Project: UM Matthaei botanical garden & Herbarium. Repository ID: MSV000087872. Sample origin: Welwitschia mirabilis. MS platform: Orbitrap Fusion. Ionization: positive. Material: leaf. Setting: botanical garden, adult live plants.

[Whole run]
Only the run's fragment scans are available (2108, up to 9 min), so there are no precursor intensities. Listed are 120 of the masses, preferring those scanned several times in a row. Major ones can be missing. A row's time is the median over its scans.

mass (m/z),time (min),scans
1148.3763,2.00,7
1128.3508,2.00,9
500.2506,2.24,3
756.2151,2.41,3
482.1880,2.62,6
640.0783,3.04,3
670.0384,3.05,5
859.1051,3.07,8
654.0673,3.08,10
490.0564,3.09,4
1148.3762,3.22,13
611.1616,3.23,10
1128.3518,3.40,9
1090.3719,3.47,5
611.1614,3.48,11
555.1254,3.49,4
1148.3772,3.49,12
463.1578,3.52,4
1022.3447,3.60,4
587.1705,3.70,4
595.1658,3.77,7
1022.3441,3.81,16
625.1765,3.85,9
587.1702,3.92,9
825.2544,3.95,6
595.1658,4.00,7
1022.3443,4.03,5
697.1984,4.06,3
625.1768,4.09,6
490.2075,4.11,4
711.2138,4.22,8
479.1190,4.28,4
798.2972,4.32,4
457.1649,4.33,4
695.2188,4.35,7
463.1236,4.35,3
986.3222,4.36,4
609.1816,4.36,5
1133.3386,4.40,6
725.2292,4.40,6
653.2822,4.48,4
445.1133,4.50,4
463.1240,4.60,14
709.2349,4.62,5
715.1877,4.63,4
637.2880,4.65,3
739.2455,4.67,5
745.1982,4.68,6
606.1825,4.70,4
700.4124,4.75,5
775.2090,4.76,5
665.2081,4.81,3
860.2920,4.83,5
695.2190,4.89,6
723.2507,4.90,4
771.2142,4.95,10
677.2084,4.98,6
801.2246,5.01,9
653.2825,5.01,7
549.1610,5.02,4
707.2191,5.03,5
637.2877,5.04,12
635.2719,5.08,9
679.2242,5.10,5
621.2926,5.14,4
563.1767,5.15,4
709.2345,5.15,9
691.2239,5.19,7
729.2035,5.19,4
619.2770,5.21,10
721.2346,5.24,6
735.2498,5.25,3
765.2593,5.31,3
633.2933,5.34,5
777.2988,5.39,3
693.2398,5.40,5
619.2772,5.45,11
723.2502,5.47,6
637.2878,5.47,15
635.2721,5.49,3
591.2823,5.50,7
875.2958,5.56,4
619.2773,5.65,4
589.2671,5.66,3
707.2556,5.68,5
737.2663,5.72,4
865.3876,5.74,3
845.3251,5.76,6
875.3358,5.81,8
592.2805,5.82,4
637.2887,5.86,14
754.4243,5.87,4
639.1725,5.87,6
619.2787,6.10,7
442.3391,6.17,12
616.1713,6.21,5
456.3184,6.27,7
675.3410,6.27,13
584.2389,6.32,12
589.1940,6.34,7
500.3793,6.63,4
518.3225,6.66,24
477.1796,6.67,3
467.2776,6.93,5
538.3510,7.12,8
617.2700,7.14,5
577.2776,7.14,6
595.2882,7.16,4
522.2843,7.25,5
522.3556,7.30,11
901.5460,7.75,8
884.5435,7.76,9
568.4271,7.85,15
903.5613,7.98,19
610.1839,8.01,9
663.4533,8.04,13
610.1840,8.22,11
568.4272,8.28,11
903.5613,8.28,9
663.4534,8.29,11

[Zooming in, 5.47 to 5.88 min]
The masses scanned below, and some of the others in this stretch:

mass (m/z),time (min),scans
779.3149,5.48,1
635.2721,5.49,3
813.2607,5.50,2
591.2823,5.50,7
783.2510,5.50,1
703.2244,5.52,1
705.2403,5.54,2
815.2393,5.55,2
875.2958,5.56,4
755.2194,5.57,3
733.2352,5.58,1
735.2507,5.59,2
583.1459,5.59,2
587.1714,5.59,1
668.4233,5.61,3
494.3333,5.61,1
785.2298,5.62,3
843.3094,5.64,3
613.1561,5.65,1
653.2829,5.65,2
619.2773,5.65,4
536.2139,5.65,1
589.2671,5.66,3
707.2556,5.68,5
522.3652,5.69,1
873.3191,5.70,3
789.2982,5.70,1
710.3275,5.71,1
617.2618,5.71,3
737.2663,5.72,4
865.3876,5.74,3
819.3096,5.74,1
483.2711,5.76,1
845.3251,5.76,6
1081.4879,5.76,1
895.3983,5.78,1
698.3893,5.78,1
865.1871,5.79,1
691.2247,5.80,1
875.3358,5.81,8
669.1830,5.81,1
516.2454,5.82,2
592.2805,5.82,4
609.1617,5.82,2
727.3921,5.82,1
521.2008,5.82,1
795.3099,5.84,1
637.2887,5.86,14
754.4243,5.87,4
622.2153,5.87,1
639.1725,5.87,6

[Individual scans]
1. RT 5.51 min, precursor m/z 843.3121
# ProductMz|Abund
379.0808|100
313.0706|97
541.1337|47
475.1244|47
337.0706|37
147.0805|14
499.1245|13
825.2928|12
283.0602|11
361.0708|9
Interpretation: Ion formula probably C41H48N4NaO14+. This ion alone may not settle the call.

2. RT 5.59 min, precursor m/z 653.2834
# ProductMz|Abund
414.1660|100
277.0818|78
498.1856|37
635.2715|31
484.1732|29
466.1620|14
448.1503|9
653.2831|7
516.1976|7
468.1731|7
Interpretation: Ion formula probably C33H41N4O10+. This ion alone may not settle the call.

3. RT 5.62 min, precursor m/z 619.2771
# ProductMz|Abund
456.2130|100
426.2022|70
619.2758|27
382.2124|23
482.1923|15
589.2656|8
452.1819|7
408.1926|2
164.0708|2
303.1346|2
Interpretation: Likely formula C33H38N4O8 ([M+H]+, ion C33H39N4O8+). A better scan would help confirm this.

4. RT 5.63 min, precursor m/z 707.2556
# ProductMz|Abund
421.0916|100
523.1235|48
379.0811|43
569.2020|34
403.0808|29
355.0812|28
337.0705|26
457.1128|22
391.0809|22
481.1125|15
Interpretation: Ion formula probably C35H39N4O12+. This ion alone may not settle the call.

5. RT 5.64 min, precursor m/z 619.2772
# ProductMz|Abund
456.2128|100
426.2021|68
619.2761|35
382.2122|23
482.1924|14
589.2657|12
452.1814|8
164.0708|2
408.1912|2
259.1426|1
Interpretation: Likely formula C33H38N4O8 ([M+H]+, ion C33H39N4O8+). A better scan would help confirm this.

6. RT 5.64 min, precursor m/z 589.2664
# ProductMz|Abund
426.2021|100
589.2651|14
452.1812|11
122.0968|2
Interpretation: Fragment formulas: 452.1812 C24H26N3O6+, 426.2021 C23H28N3O5+. Ion formula probably C32H37N4O7+.

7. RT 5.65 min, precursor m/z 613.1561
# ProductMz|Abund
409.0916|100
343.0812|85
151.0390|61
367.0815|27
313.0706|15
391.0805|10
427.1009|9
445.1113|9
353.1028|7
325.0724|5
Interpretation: Fragments: 409.0916 C22H17O8+, 367.0815 C20H15O7+, 343.0812 C18H15O7+, 151.0390 C8H7O3+. Likely formula C30H28O14 ([M+H]+, ion C30H29O14+).
Candidates for C30H28O14 [M+H]+, with the chance of each:
  COc1cc(C(=O)OCC2OC(c3c(O)cc4oc(-c5ccc(O)c(OC)c5)cc(=O)c4c3O)C(O)C(O)C2O)ccc1O (in silico) (0.19)
  not listed (0.81)

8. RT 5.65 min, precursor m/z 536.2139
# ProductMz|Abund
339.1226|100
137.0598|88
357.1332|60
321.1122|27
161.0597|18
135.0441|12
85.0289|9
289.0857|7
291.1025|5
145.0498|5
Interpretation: Assigned product ions: 357.1332 C20H21O6+, 339.1226 C20H19O5+, 161.0597 C10H9O2+, 137.0598 C8H9O2+, 135.0441 C8H7O2+, 85.0289 C4H5O2+. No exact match. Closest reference: Styraxlignolide f, COc1ccc(CC2C(=O)OCC2Cc2ccc(OC3OC(CO)C(O)C(O)C3O)c(OC)c2)cc1OC ([M+NH4]+ 552.2439), shifted by -16.0313 (-CH4). Likely C26H30O11, observed as [M+NH4]+. The scaffold is a hypothesis.

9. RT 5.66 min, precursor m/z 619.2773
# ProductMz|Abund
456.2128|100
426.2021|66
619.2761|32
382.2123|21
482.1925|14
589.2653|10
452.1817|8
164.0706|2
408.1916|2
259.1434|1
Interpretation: Likely formula C33H38N4O8 ([M+H]+, ion C33H39N4O8+). A better scan would help confirm this.

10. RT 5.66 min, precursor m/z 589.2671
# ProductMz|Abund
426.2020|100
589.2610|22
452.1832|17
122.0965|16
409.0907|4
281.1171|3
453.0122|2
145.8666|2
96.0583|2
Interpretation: Fragments: 452.1832 C24H26N3O6+, 426.2020 C23H28N3O5+, 122.0965 C8H12N+. Ion formula probably C32H37N4O7+.

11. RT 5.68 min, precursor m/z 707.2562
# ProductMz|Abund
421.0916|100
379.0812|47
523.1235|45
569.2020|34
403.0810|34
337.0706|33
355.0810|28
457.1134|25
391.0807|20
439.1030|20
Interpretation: Formula candidates: C35H39N4O12+ 0.17.

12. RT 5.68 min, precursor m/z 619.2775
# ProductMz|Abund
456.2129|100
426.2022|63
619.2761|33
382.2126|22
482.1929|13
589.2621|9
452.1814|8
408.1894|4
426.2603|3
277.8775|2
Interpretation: Likely formula C33H38N4O8 ([M+H]+, ion C33H39N4O8+). A better scan would help confirm this.

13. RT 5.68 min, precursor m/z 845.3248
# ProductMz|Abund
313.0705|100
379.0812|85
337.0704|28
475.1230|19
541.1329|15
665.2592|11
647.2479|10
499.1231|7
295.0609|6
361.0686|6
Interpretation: Neutral losses: C6H12O6 to 665.2592.

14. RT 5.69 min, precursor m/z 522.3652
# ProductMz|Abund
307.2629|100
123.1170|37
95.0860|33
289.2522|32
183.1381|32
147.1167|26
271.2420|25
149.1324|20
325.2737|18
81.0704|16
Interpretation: Fragments with one fitting formula: 149.1324 C11H17+, 147.1167 C11H15+, 123.1170 C9H15+, 95.0860 C7H11+, 81.0704 C6H9+.

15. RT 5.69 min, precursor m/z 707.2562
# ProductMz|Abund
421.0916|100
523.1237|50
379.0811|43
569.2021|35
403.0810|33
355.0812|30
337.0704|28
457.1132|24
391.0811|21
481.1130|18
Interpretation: Formula candidates: C35H39N4O12+ 0.16.

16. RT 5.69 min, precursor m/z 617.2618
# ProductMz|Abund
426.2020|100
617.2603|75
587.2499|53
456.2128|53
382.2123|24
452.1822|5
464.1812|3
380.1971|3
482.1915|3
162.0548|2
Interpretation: Ion formula probably C33H37N4O8+. This ion alone may not settle the call.

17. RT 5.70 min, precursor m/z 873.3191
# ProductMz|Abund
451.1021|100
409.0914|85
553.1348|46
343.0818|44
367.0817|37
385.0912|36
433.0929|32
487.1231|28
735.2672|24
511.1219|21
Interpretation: Not annotated.

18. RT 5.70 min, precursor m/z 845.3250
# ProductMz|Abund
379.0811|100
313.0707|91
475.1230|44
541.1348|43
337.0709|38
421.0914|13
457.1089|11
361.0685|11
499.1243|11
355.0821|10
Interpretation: Not annotated.

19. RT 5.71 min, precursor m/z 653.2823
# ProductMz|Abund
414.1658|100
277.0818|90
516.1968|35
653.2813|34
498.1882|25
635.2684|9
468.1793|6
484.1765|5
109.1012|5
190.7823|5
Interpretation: Fragments: 635.2684 C32H34F3N8O3+, 109.1012 C8H13+. Ion C32H36F3N8O4+; neutral C32H35F3N8O4, RDBE 18; structure open.

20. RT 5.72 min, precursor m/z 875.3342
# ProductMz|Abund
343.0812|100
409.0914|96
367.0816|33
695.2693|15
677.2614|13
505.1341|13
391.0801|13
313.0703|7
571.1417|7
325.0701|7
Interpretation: Ion formula probably C44H51N4O15+. This ion alone may not settle the call.

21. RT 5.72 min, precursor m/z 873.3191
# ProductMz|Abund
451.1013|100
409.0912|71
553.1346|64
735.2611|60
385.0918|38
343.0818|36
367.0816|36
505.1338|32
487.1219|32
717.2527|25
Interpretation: Unknown.

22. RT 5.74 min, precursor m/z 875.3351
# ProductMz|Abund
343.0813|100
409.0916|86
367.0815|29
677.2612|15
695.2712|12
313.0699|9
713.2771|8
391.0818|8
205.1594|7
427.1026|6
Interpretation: Ion formula probably C44H51N4O15+. This ion alone may not settle the call.

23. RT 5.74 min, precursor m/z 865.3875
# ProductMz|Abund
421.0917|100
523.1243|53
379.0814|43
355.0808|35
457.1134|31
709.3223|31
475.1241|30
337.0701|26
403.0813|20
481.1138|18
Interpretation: Ion formula probably C43H61O18+. This ion alone may not settle the call.

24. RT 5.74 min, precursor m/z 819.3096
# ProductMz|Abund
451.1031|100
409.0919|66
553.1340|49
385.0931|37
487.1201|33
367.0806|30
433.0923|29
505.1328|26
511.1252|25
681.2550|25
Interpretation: Ion formula probably C41H47N4O14+. This ion alone may not settle the call.

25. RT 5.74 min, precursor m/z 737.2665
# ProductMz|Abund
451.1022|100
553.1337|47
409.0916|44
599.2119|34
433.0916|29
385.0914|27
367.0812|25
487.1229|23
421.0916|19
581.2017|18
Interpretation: Formula candidates: C36H41N4O13+ 0.11.

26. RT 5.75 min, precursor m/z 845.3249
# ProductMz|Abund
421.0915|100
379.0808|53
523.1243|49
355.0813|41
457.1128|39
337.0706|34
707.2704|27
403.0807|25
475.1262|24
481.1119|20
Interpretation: Unassigned.

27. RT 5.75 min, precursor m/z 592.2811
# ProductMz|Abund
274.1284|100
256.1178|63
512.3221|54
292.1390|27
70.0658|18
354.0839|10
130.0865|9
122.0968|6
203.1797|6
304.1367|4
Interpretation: Formula candidates: C27H48NO9P2+ 0.12. Neutral losses: SO3 to 512.3221. Fragments with one fitting formula: 130.0865 C6H12NO2+, 122.0968 C8H12N+, 70.0658 C4H8N+. Possible markers: 70.0658 (proline immonium).

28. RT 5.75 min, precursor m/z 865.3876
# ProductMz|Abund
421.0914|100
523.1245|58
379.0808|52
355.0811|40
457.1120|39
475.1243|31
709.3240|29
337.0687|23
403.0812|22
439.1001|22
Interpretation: Ion formula probably C43H61O18+. This ion alone may not settle the call.

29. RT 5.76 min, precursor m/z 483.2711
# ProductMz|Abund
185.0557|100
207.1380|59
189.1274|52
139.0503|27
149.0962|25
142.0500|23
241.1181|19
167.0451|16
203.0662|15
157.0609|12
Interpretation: Ion formula probably C27H40NaO6+. This ion alone may not settle the call.

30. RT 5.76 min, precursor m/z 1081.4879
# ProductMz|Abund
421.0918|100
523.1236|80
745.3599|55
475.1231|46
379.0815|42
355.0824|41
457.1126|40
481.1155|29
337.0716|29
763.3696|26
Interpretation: Likely formula C51H78O23 ([M+Na]+, ion C51H78NaO23+). This ion alone may not settle the call.

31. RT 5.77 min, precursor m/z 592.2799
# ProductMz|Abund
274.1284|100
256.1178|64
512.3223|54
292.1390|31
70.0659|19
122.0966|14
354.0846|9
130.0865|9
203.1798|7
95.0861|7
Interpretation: Formula candidates: C27H46NO11S+ 0.13. Neutral losses: SO3 to 512.3223. Fragments with one fitting formula: 130.0865 C6H12NO2+, 122.0966 C8H12N+, 95.0861 C7H11+, 70.0659 C4H8N+. Possible markers: 70.0659 (proline immonium).

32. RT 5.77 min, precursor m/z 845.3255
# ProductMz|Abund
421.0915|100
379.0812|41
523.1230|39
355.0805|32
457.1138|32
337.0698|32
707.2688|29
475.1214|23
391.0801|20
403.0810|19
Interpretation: Unassigned.

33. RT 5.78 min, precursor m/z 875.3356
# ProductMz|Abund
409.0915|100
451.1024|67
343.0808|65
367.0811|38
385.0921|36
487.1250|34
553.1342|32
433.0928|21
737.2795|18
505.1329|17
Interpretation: Ion formula probably C44H51N4O15+. This ion alone may not settle the call.

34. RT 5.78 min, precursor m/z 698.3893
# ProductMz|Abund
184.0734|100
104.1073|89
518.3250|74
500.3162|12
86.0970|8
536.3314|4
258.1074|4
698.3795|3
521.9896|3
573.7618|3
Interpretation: Formula candidates: C39H56NO10+ 0.23; C37H57NNaO10+ 0.12. Neutral losses: C6H12O6 to 518.3250. Fragments with one fitting formula: 104.1073 C5H14NO+, 86.0970 C5H12N+. Possible markers: 104.1073 (choline).

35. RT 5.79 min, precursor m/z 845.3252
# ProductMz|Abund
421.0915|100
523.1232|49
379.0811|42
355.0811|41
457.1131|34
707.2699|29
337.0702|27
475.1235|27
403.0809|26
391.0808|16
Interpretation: Not annotated.

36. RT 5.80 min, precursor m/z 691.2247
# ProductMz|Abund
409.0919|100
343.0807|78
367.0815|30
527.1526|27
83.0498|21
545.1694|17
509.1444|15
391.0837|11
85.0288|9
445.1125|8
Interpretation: Fragments: 527.1526 C27H27O11+, 509.1444 C27H25O10+, 409.0919 C22H17O8+, 367.0815 C20H15O7+, 343.0807 C18H15O7+, 83.0498 C5H7O+. Ion formula probably C33H39O16+.

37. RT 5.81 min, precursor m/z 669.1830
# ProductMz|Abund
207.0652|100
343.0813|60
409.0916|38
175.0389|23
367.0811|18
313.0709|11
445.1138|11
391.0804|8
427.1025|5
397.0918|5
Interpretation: Fragment formulas: 409.0916 C22H17O8+, 367.0811 C20H15O7+, 343.0813 C18H15O7+, 313.0709 C17H13O6+, 207.0652 C11H11O4+, 175.0389 C10H7O3+. Likely formula C33H32O15 ([M+H]+, ion C33H33O15+).
Candidates for C33H32O15 [M+H]+, with the chance of each:
  COc1cc(C=CC(=O)OC2C(c3c(O)c(OC)c(O)c4c(=O)cc(-c5ccc(O)cc5)oc34)OC(CO)C(O)C2O)cc(OC)c1O (in silico) (0.04)
  COc1cc(C=CC(=O)OCC2OC(c3c(O)c(OC)c(O)c4c(=O)cc(-c5ccc(O)cc5)oc34)C(O)C(O)C2O)cc(OC)c1O (in silico) (0.04)
  COc1cc(-c2cc(=O)c3c(O)cc(O)c(C4OC(CO)C(O)C(O)C4OC(=O)C=Cc4cc(OC)c(O)c(OC)c4)c3o2)ccc1O (in silico) (0.03)
  not listed (0.89)

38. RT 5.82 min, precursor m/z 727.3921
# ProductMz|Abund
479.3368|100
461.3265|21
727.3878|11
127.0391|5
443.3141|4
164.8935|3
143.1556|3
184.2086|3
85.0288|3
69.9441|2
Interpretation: Ion formula probably C37H59O14+. A better scan would help confirm this.

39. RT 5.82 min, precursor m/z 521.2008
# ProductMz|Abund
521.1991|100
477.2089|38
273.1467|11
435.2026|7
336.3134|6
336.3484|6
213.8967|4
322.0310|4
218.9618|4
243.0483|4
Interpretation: Fragments: 477.2089 C23H34NaO9+, 435.2026 C23H31O8+, 273.1467 C15H22NaO3+. Ion formula probably C24H34NaO11+.

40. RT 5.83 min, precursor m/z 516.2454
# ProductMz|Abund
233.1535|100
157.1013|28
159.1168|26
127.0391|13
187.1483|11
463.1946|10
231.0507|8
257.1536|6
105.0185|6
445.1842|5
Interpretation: Fragments: 233.1535 C15H21O2+, 159.1168 C12H15+, 157.1013 C12H13+. Likely formula C24H34O11 ([M+NH4]+, ion C24H38NO11+). Likely class: Prenol lipids.

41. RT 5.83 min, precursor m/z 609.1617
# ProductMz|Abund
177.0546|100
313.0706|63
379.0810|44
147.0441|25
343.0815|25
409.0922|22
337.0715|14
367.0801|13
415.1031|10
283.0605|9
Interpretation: Peaks explained: 409.0922 C22H17O8+, 379.0810 C21H15O7+, 343.0815 C18H15O7+, 313.0706 C17H13O6+, 177.0546 C10H9O3+, 147.0441 C9H7O2+. [M+H]+ of C31H28O13; a weak lead is Vitexin 2''-O-(E)-ferulate, COc1cc(C=CC(=O)OC2C(c3c(O)cc4oc(-c5ccc(O)cc5)cc(=O)c4c3O)OC(CO)C(O)C2O)ccc1O or something close to it. Likely class: Flavonoids.
Candidates for C31H28O13 [M+H]+, with the chance of each:
  Vitexin 2''-O-(E)-ferulate, COc1cc(C=CC(=O)OC2C(c3c(O)cc4oc(-c5ccc(O)cc5)cc(=O)c4c3O)OC(CO)C(O)C2O)ccc1O (0.08)
  COc1cc(C=CC(=O)OC2C(c3c(O)cc(O)c4c(=O)cc(-c5ccc(O)cc5)oc34)OC(CO)C(O)C2O)ccc1O (0.03)
  not listed (0.89)

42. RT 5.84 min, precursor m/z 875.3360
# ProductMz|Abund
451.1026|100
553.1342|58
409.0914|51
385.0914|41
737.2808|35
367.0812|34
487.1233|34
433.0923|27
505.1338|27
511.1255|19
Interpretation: Ion formula probably C44H51N4O15+. This ion alone may not settle the call.

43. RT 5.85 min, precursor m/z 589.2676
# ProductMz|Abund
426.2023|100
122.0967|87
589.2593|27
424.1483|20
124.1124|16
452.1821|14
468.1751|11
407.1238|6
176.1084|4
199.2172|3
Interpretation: Peaks explained: 452.1821 C24H26N3O6+, 426.2023 C23H28N3O5+, 124.1124 C8H14N+, 122.0967 C8H12N+. Ion formula probably C32H37N4O7+.

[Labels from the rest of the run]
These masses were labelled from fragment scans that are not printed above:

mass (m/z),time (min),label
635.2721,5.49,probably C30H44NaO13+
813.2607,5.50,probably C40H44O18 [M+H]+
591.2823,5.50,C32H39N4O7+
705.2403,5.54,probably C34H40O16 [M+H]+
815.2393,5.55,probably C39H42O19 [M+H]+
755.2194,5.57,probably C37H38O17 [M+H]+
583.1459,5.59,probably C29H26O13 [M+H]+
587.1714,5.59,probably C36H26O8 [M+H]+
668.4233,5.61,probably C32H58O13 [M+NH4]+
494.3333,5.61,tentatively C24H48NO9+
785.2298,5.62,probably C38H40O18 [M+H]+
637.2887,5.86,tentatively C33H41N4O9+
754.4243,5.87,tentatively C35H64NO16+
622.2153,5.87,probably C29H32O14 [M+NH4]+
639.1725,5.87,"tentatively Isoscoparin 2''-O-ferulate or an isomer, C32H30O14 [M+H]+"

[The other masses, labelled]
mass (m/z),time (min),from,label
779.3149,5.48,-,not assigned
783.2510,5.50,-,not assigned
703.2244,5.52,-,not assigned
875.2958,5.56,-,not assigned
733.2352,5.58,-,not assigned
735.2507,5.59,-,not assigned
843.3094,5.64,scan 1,tentatively C41H48N4NaO14+
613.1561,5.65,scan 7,probably C30H28O14 [M+H]+
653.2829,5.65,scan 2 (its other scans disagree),tentatively C33H41N4O10+
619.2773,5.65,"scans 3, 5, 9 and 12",probably C33H38N4O8 [M+H]+
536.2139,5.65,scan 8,probably C26H30O11 [M+NH4]+
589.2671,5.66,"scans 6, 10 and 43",tentatively C32H37N4O7+
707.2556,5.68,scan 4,tentatively C35H39N4O12+
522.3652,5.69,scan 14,not assigned
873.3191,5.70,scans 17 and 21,not assigned
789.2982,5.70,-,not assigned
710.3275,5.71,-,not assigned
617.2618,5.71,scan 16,tentatively C33H37N4O8+
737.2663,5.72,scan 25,not assigned
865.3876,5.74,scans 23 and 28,tentatively C43H61O18+
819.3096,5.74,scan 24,tentatively C41H47N4O14+
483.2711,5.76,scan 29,tentatively C27H40NaO6+
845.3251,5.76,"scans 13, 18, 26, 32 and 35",not assigned
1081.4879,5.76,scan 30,probably C51H78O23 [M+Na]+
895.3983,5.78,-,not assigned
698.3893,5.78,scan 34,not assigned
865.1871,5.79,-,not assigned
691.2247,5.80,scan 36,tentatively C33H39O16+
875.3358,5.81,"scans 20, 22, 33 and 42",tentatively C44H51N4O15+
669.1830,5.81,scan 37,probably C33H32O15 [M+H]+
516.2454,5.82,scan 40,probably C24H34O11 [M+NH4]+
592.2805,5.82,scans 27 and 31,not assigned
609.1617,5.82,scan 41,"tentatively Vitexin 2''-O-(E)-ferulate or an isomer, C31H28O13 [M+H]+"
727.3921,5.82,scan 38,tentatively C37H59O14+
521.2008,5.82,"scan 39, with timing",probably [M+Na]+ of the molecule that gives 516.2454 (C24H34O11)
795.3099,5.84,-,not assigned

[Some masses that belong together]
- At 5.82 min, 2 masses probably come from one molecule, C24H34O11: 516.2454 [M+NH4]+ and 521.2008 [M+Na]+.